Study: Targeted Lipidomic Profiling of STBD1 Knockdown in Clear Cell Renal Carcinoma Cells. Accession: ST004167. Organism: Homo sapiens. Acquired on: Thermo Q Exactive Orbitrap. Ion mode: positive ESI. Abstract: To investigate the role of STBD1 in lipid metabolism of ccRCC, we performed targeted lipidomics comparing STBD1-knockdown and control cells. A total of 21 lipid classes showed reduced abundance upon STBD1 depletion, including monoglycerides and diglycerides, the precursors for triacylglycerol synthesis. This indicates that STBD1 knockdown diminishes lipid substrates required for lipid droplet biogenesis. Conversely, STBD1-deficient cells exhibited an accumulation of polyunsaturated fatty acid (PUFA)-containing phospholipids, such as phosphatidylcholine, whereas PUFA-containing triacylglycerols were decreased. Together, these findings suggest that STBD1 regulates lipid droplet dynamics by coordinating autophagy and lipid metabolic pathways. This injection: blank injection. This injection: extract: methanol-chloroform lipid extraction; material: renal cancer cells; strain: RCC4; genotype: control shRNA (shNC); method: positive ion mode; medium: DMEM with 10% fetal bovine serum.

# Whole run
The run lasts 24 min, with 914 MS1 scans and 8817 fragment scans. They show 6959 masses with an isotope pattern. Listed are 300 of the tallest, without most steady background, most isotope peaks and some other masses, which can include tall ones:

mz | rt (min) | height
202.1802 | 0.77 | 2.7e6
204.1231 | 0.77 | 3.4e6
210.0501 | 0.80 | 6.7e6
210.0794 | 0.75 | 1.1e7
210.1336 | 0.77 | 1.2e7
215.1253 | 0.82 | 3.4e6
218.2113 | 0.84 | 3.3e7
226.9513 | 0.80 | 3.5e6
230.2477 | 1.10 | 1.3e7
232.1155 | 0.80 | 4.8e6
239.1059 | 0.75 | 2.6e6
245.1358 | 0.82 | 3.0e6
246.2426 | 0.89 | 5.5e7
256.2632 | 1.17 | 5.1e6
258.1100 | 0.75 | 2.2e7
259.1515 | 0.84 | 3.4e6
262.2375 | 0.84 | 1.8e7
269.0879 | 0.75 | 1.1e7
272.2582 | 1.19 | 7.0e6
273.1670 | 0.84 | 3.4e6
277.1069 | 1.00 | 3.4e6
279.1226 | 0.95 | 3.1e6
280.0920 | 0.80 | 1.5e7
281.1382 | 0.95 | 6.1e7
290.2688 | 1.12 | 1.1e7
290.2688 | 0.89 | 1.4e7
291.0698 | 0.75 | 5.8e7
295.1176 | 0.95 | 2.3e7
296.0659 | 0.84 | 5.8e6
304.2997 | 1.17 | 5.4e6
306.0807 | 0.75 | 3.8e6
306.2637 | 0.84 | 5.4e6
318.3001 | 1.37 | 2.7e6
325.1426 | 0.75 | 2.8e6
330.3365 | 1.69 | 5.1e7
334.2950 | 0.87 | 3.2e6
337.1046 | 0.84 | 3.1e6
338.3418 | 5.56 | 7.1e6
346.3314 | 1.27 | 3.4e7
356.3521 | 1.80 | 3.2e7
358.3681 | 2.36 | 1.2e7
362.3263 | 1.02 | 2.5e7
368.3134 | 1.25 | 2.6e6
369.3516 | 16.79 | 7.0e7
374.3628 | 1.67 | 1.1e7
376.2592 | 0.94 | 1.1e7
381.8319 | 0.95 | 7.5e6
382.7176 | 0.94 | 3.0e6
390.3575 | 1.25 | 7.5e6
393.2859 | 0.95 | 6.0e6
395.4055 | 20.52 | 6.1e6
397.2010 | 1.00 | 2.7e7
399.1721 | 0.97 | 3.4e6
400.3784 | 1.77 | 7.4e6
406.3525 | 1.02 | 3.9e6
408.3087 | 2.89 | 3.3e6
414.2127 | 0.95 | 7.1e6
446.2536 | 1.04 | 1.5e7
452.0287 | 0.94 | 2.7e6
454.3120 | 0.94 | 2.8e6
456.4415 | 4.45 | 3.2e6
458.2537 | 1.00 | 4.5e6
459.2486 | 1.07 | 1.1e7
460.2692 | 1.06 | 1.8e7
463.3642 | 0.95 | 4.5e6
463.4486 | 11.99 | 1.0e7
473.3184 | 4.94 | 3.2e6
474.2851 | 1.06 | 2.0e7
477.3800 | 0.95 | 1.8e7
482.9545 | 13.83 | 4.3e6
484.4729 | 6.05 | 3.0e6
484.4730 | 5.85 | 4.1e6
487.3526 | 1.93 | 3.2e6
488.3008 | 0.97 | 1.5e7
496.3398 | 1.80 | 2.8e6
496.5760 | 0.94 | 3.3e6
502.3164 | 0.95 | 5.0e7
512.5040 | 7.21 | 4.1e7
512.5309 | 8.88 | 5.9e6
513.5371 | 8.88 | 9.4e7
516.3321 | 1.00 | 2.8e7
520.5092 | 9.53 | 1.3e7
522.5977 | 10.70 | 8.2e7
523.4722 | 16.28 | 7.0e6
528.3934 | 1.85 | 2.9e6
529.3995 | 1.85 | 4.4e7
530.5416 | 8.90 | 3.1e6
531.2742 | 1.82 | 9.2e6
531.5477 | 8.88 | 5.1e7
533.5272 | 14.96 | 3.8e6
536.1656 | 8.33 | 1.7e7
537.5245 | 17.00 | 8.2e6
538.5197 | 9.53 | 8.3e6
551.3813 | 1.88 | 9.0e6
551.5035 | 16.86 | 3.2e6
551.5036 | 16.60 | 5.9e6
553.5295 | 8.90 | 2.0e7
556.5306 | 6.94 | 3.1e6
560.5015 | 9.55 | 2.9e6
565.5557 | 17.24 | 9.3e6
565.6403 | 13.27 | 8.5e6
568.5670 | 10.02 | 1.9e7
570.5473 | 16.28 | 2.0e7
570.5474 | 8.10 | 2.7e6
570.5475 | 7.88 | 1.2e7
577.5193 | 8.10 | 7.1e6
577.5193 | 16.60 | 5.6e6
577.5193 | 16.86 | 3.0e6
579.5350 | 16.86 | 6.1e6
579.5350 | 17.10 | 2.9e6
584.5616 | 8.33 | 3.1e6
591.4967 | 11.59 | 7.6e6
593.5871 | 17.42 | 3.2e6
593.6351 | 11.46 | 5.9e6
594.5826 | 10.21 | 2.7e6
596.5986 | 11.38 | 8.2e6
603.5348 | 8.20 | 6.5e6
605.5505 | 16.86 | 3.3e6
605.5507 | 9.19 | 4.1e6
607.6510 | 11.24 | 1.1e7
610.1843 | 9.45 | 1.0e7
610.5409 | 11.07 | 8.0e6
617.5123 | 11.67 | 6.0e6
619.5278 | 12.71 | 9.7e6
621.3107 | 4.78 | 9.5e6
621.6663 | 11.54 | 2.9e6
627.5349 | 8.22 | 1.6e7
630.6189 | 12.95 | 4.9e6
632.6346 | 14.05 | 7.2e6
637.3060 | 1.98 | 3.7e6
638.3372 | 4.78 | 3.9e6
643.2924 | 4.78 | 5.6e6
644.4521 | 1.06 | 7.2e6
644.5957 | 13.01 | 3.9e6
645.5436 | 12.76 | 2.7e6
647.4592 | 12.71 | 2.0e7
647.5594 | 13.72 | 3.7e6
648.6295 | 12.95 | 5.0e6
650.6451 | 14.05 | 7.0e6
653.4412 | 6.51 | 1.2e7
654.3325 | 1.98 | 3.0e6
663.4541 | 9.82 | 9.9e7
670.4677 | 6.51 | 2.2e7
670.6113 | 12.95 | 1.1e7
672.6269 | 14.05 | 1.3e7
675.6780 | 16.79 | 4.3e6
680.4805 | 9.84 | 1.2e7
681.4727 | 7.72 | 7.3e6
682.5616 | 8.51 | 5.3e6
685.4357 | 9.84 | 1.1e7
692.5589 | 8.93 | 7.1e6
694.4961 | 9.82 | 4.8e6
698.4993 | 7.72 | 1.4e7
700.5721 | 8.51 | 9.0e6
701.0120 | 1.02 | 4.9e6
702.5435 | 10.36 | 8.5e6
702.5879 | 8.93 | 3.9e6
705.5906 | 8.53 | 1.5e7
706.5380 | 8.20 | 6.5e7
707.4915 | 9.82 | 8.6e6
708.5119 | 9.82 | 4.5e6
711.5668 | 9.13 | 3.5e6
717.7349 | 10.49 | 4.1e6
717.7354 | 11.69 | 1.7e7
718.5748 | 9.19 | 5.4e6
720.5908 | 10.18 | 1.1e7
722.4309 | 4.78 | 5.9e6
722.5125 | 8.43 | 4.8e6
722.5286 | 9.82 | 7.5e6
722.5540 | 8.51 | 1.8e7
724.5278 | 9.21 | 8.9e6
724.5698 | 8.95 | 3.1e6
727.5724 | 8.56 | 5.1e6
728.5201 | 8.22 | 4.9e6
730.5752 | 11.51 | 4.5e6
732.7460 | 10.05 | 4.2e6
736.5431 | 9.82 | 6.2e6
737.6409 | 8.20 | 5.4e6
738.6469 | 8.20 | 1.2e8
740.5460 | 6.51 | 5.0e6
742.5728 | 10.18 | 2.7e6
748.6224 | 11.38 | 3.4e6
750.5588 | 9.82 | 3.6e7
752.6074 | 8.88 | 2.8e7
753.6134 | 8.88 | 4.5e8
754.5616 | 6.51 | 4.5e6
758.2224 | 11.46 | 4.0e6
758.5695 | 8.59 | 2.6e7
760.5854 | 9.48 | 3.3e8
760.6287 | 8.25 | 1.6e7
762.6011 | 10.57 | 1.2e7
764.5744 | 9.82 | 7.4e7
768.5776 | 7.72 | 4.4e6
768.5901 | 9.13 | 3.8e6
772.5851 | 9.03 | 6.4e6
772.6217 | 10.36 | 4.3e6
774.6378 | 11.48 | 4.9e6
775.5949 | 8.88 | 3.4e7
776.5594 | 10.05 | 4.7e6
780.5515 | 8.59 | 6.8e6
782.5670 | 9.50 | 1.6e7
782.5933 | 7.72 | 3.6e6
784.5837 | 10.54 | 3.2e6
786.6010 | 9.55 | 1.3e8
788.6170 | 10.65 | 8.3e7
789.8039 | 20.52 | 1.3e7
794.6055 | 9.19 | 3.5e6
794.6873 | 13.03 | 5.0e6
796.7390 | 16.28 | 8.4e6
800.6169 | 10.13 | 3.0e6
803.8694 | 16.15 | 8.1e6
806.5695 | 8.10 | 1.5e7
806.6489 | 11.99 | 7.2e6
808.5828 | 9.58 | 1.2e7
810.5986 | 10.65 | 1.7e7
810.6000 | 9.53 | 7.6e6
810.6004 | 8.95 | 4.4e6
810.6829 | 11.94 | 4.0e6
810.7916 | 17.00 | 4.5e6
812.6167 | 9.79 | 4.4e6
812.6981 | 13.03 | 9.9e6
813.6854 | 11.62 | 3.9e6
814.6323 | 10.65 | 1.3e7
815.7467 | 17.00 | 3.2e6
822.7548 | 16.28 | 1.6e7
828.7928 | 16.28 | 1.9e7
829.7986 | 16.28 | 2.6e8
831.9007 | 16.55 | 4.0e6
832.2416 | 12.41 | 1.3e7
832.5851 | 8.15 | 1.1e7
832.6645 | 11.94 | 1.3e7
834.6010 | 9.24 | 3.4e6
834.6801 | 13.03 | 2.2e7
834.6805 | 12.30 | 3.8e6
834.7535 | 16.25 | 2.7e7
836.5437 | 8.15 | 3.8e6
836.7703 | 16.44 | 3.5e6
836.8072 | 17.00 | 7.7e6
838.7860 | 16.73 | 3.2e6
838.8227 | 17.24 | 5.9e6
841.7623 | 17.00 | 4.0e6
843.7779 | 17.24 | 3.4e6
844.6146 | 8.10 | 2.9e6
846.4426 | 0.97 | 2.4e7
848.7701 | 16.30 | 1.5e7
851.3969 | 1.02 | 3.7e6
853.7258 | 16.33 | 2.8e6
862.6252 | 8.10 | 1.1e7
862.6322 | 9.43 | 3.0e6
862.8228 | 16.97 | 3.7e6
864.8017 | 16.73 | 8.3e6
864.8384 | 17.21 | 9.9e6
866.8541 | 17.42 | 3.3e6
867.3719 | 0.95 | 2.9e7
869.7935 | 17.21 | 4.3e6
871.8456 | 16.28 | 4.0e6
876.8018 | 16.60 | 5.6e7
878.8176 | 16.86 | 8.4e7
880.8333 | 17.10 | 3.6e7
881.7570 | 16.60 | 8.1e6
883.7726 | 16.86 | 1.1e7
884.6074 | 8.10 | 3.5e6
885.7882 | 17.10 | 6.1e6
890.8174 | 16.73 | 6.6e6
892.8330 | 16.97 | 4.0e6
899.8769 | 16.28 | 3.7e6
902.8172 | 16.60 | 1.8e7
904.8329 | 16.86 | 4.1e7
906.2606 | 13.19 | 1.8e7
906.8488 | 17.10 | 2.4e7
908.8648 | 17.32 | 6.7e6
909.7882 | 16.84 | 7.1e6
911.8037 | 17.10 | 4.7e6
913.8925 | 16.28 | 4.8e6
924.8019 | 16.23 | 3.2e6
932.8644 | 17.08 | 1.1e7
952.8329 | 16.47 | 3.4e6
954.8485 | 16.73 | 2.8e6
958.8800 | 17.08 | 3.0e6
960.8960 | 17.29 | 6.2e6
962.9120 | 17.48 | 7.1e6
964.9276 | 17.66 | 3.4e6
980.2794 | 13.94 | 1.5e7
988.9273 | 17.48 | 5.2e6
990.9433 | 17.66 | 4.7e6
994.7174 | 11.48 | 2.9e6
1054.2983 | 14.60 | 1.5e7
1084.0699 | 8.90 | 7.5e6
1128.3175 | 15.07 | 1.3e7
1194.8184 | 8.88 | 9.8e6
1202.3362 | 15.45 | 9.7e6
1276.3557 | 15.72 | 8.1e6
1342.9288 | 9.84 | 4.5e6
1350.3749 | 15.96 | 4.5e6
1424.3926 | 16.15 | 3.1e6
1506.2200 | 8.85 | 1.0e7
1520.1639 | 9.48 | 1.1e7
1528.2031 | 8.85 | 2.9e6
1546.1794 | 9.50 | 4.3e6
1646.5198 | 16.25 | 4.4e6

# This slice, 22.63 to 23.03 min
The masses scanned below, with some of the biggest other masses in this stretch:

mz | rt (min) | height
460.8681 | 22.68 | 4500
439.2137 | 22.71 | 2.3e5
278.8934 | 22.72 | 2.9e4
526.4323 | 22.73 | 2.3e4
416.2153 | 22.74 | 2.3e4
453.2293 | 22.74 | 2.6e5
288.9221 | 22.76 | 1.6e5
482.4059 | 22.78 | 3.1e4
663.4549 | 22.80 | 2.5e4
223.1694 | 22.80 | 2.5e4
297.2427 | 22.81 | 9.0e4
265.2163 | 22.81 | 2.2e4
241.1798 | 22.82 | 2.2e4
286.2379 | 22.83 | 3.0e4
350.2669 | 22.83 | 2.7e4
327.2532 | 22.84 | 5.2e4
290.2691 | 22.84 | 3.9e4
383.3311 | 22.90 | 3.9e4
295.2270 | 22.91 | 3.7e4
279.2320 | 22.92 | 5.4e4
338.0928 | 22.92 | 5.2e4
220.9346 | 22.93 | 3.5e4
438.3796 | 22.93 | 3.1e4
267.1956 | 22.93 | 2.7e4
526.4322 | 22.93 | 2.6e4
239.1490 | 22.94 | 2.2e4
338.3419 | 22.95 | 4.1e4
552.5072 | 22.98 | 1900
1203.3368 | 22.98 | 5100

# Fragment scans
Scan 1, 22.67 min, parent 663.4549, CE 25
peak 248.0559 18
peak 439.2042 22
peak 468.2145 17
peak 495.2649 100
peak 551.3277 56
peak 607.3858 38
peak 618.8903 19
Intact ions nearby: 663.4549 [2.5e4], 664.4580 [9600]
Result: Composition C42H64O4P+; not identified further. A better scan would help confirm this.

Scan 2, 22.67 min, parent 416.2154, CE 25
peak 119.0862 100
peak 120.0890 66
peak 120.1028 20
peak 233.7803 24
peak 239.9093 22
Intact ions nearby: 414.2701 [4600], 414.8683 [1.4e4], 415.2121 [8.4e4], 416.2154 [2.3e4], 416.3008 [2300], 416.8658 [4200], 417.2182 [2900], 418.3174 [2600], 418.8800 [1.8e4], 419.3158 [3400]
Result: Best ion formula, uncertain: C24H31O6+. What was isolated is the M+1 isotope of that ion.

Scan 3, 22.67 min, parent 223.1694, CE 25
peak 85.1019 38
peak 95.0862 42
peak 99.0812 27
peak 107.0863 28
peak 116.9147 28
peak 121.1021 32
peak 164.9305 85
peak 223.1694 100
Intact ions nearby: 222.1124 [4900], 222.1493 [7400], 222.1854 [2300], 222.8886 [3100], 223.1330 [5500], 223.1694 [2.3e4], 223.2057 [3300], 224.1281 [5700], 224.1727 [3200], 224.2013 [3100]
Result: Best ion formula, uncertain: C14H23O2+.
Assigned peaks:
  85.1019 C6H13+
  95.0862 C7H11+
  99.0812 C6H11O+
  107.0863 C8H11+
  121.1021 C9H13+
  223.1694 C14H23O2+ (precursor)

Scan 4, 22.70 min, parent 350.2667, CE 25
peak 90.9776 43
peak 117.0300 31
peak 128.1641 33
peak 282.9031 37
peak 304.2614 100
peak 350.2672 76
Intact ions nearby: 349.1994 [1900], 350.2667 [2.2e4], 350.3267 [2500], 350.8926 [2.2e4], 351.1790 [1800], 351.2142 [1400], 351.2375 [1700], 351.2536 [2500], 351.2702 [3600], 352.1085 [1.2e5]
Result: Best ion formula, uncertain: C19H37NNaO3+.

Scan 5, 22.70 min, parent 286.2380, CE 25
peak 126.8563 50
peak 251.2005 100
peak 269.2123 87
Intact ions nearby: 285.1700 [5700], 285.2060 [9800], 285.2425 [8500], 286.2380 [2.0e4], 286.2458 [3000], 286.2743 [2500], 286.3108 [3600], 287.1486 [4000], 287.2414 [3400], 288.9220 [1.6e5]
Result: Best ion formula, uncertain: C16H32NO3+.

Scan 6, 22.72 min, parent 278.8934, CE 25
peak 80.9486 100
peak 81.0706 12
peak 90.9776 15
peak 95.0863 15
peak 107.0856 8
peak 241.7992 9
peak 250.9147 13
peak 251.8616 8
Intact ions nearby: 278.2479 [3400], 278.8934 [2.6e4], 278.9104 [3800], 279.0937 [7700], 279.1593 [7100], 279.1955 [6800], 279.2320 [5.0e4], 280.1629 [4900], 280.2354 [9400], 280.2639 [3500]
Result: Likely inorganic or metal-containing ion. A better scan would help confirm this. The spectrum may be mixed.

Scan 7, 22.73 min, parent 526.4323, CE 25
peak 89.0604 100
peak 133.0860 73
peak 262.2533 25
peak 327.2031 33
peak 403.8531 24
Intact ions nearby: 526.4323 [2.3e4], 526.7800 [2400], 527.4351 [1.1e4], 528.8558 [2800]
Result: Best ion formula, uncertain: C27H60NO8+.
Assigned peaks:
  262.2533 C18H32N+
  327.2031 C14H31O8+

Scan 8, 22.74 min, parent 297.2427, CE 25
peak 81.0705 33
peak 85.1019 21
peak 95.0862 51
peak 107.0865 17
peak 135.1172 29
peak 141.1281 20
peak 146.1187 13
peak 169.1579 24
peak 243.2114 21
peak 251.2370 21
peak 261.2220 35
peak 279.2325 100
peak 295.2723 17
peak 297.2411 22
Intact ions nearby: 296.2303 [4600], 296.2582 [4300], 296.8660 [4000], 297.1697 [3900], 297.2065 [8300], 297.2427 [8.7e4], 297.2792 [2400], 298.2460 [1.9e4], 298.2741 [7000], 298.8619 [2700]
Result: Composition C18H33O3+; not identified further.
Assigned peaks:
  81.0705 C6H9+
  85.1019 C6H13+
  95.0862 C7H11+
  107.0865 C8H11+
  135.1172 C10H15+
  141.1281 C9H17O+
  243.2114 C18H27+ (loss of 3 H2O)
  261.2220 C18H29O+ (loss of 2 H2O)
  279.2325 C18H31O2+ (loss of H2O)
  297.2411 C18H33O3+ (precursor)

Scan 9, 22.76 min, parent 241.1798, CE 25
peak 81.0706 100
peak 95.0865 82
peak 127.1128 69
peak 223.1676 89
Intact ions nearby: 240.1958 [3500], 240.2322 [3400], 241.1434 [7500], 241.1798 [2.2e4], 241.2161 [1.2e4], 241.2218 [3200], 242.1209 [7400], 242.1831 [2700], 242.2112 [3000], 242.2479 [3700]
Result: Best ion formula, uncertain: C14H25O3+. The spectrum may be mixed.
Assigned peaks:
  81.0706 C6H9+
  95.0865 C7H11+
  127.1128 C8H15O+

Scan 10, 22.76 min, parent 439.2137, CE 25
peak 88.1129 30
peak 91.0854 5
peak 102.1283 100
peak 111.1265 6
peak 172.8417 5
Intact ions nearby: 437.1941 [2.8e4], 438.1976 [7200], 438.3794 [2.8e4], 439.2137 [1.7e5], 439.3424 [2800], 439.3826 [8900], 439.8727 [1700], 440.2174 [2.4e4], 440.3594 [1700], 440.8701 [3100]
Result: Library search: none. No formula scored well. Low-mass fragments fit 102.1283 C6H16N+, 88.1129 C5H14N+.

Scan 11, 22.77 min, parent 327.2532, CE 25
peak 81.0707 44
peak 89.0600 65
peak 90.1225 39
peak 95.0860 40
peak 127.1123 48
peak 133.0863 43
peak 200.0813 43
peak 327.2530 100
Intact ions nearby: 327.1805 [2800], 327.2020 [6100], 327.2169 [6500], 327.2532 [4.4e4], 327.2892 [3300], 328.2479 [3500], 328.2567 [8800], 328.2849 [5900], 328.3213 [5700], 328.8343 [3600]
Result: Composition C19H35O4+; not identified further.
Assigned peaks:
  81.0707 C6H9+
  95.0860 C7H11+
  127.1123 C8H15O+
  327.2530 C19H35O4+ (precursor)

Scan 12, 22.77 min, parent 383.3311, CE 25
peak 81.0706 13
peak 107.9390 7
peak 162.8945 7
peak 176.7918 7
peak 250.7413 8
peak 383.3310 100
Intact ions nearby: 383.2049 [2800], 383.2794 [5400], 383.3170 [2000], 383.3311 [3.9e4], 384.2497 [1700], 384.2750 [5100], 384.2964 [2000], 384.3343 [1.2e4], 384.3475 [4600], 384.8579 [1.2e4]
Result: Best ion formula, uncertain: C27H43O+.

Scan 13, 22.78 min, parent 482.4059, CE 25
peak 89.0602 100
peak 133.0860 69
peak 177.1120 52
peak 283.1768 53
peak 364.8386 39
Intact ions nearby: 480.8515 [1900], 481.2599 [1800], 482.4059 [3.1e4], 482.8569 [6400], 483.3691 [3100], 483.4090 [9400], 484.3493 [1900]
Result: Ion C25H56NO7+, likely [M+NH4]+ of C25H52O7; structure open. Likely class: Organooxygen compounds. A better scan would help confirm this.
Assigned peaks:
  283.1768 C12H27O7+

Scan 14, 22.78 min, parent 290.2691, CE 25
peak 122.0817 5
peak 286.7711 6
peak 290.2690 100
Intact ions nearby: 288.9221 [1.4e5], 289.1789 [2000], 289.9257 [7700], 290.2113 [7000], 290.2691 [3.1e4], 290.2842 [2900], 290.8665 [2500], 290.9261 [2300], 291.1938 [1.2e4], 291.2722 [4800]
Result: Best ion formula, uncertain: C16H36NO3+. A better scan would help confirm this.

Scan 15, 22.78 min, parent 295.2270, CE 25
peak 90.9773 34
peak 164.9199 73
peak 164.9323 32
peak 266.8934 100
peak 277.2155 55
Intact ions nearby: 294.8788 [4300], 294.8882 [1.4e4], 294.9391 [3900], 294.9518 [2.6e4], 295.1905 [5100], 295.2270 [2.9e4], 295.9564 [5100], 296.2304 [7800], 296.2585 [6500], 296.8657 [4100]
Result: Best ion formula, uncertain: C18H31O3+. A better scan would help confirm this. Much of the strong signal is not assigned to this ion. The spectrum may be mixed.

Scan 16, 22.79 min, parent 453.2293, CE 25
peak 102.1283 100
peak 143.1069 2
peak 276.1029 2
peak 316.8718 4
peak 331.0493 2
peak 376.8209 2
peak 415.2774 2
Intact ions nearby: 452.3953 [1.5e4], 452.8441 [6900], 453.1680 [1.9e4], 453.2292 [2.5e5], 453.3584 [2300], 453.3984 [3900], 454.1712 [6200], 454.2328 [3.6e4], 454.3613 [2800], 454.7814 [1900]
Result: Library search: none. Ranked ion formulas (unconfirmed): C28H29N4O2+ 0.25. Low-mass fragments fit 102.1283 C6H16N+.

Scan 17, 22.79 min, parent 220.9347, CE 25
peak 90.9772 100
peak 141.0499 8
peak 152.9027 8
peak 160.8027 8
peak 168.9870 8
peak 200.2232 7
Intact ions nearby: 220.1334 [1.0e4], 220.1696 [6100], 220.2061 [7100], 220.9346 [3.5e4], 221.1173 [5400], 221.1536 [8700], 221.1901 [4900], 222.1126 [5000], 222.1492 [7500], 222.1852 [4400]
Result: Likely inorganic or metal-containing ion.

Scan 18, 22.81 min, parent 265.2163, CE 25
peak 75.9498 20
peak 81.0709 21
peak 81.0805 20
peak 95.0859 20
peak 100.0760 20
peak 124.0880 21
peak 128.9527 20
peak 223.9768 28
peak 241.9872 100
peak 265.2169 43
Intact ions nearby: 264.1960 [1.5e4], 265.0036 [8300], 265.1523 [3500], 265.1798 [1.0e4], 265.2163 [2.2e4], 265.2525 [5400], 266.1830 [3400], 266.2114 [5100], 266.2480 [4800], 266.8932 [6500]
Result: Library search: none. No formula scored well. Low-mass fragments fit 124.0880 C6H10N3+, 95.0859 C7H11+. The spectrum may be mixed.

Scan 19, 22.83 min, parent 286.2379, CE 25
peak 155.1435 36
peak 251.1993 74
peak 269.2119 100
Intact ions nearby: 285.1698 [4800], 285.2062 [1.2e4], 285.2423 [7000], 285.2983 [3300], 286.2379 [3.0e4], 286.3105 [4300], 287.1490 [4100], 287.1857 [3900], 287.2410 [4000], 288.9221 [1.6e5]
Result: Ion C16H32NO3+, likely [M+NH4]+ of C16H28O3; structure open.
Assigned peaks:
  155.1435 C10H19O+
  269.2119 C16H29O3+ (loss of NH3)

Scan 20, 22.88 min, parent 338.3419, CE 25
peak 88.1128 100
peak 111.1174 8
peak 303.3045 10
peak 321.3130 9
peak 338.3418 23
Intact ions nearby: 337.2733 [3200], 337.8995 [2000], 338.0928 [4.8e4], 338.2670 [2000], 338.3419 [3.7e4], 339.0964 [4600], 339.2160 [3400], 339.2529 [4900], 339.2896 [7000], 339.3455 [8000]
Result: Composition C22H44NO+; not identified further.
Assigned peaks:
  88.1128 C5H14N+
  111.1174 C8H15+
  338.3418 C22H44NO+ (precursor)
Candidates for C22H43NO [M+H]+, with the chance of each:
  N-pentylheptadec-9-enamide, CCCCCCCC=CCCCCCCCC(=O)NCCCCC (0.35)
  other (0.65)

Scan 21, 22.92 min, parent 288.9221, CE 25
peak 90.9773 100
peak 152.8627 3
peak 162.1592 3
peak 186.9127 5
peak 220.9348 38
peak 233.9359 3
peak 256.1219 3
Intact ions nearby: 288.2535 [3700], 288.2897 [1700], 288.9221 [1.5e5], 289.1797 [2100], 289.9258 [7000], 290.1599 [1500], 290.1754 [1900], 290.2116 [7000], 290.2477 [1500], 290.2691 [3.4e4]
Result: Likely inorganic or metal-containing ion.

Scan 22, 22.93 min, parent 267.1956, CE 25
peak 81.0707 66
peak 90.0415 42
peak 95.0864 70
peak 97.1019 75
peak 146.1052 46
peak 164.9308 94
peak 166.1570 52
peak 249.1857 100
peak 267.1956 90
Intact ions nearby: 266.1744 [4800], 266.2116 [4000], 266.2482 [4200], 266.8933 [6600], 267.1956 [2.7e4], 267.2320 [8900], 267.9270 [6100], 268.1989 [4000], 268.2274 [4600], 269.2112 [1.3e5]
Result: Best ion formula, uncertain: C16H27O3+.
Assigned peaks:
  81.0707 C6H9+
  95.0864 C7H11+
  97.1019 C7H13+
  249.1857 C16H25O2+ (loss of H2O)
  267.1956 C16H27O3+ (precursor)

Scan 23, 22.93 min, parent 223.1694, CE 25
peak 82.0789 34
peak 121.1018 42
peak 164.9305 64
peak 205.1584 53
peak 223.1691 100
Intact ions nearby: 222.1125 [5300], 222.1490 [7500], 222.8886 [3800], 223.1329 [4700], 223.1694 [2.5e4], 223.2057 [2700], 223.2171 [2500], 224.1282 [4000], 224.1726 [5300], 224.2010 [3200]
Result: Best ion formula, uncertain: C14H23O2+.

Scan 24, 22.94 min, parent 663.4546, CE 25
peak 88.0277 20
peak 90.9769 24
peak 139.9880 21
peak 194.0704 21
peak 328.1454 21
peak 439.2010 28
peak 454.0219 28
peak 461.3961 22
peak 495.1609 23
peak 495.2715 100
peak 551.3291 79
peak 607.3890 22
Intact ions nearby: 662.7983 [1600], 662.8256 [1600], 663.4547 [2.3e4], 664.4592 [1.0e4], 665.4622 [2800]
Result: Composition C42H64O4P+; not identified further. A better scan would help confirm this.

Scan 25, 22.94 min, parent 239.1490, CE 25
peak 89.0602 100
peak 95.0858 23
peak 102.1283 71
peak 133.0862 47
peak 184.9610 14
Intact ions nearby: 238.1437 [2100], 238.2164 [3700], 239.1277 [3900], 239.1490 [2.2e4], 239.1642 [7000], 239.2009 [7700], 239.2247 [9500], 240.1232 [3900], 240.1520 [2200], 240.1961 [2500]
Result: [M+H]+ of C10H22O6; best candidate, uncertain: pentaethylene glycol, OCCOCCOCCOCCOCCO. Likely class: Organooxygen compounds. The spectrum may be mixed.
Assigned peaks:
  89.0602 C4H9O2+
  95.0858 C7H11+
  133.0862 C6H13O3+
Candidates for C10H22O6 [M+H]+, with the chance of each:
  pentaethylene glycol, OCCOCCOCCOCCOCCO (0.67)
  other (0.33)

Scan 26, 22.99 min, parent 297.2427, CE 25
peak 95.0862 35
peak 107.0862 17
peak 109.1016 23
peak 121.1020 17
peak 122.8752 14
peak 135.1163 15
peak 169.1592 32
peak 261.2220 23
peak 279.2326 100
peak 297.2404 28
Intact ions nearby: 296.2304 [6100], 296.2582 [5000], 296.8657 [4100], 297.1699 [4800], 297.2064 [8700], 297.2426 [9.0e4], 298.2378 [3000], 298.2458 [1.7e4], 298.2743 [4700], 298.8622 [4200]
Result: Composition C18H33O3+; not identified further.
Assigned peaks:
  95.0862 C7H11+
  107.0862 C8H11+
  109.1016 C8H13+
  121.1020 C9H13+
  169.1592 C11H21O+
  261.2220 C18H29O+ (loss of 2 H2O)
  279.2326 C18H31O2+ (loss of H2O)
  297.2404 C18H33O3+ (precursor)

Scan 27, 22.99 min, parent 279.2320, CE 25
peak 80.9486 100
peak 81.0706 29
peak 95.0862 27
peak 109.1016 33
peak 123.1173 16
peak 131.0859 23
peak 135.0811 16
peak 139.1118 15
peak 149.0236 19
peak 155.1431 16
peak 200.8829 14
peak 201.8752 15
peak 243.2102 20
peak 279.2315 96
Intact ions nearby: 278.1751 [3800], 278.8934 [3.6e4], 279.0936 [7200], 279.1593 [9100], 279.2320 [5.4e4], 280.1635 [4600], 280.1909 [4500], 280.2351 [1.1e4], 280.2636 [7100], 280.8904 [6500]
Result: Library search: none. No formula scored well. Low-mass fragments fit 135.0811 C9H11O+, 123.1173 C9H15+, 109.1016 C8H13+, 95.0862 C7H11+, 81.0706 C6H9+. The spectrum may be mixed.

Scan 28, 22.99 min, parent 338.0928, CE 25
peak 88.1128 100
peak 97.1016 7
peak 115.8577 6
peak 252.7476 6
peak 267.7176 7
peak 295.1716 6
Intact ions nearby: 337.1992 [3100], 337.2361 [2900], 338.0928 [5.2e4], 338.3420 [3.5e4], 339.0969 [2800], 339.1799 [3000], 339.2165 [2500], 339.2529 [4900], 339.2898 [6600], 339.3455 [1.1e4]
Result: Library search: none. No formula scored well. Low-mass fragments fit 97.1016 C7H13+, 88.1128 C5H14N+.

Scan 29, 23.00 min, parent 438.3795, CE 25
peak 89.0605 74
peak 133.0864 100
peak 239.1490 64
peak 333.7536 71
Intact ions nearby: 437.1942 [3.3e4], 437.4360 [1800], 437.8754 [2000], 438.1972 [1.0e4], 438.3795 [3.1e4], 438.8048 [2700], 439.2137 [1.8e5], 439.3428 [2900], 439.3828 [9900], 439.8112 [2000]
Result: Best ion formula, uncertain: C23H52NO6+. Likely class: Organooxygen compounds.
Candidates for C23H48O6 [M+NH4]+, with the chance of each:
  2-[2-[2-[2-(2-tridecoxyethoxy)ethoxy]ethoxy]ethoxy]ethanol, CCCCCCCCCCCCCOCCOCCOCCOCCOCCO (0.22)
  other (0.78)

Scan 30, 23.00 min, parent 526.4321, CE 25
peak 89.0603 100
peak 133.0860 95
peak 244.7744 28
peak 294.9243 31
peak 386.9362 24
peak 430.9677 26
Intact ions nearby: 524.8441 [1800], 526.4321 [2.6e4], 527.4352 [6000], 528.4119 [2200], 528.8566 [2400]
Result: Best ion formula, uncertain: C27H60NO8+.

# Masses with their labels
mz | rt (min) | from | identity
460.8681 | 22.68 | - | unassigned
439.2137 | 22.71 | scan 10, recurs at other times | unassigned (perhaps background, or a peak's tail)
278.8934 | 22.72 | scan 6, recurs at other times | probably an inorganic or metal-containing ion (perhaps background, or a peak's tail)
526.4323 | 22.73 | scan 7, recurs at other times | tentatively C27H60NO8+ (perhaps background, or a peak's tail)
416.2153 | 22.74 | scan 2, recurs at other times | perhaps an isotope peak of C24H31O6+ (perhaps background, or a peak's tail)
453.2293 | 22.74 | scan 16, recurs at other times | unassigned (perhaps background, or a peak's tail)
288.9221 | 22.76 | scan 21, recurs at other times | probably an inorganic or metal-containing ion (perhaps background, or a peak's tail)
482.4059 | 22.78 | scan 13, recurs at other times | probably C25H52O7 [M+NH4]+ (perhaps background, or a peak's tail)
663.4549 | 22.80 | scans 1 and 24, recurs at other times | probably C42H64O4P+ (perhaps background, or a peak's tail)
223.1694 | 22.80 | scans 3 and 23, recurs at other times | tentatively C14H23O2+ (perhaps background, or a peak's tail)
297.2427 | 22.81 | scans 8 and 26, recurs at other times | C18H33O3+ (perhaps background, or a peak's tail)
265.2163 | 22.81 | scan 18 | unassigned
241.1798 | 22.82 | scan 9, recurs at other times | tentatively C14H25O3+ (the spectrum may be mixed) (perhaps background, or a peak's tail)
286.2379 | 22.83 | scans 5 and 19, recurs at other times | probably C16H28O3 [M+NH4]+ (perhaps background, or a peak's tail)
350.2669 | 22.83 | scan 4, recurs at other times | tentatively C19H37NNaO3+ (perhaps background, or a peak's tail)
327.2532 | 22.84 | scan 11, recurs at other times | C19H35O4+ (perhaps background, or a peak's tail)
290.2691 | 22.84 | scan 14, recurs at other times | tentatively C16H36NO3+ (perhaps background, or a peak's tail)
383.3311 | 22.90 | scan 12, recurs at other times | tentatively C27H43O+ (perhaps background, or a peak's tail)
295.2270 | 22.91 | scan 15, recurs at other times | tentatively C18H31O3+ (the spectrum may be mixed) (perhaps background, or a peak's tail)
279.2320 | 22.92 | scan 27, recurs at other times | unassigned (perhaps background, or a peak's tail)
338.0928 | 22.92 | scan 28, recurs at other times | unassigned (perhaps background, or a peak's tail)
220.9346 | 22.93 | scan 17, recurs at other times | probably an inorganic or metal-containing ion (perhaps background, or a peak's tail)
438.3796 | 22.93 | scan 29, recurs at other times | tentatively C23H52NO6+ (perhaps background, or a peak's tail)
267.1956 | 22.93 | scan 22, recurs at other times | tentatively C16H27O3+ (perhaps background, or a peak's tail)
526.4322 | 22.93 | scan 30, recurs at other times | tentatively C27H60NO8+ (perhaps background, or a peak's tail)
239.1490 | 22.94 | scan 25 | tentatively pentaethylene glycol, C10H22O6 [M+H]+ (the spectrum may be mixed), usually a lab contaminant
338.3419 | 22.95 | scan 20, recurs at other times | C22H44NO+ (perhaps background, or a peak's tail)
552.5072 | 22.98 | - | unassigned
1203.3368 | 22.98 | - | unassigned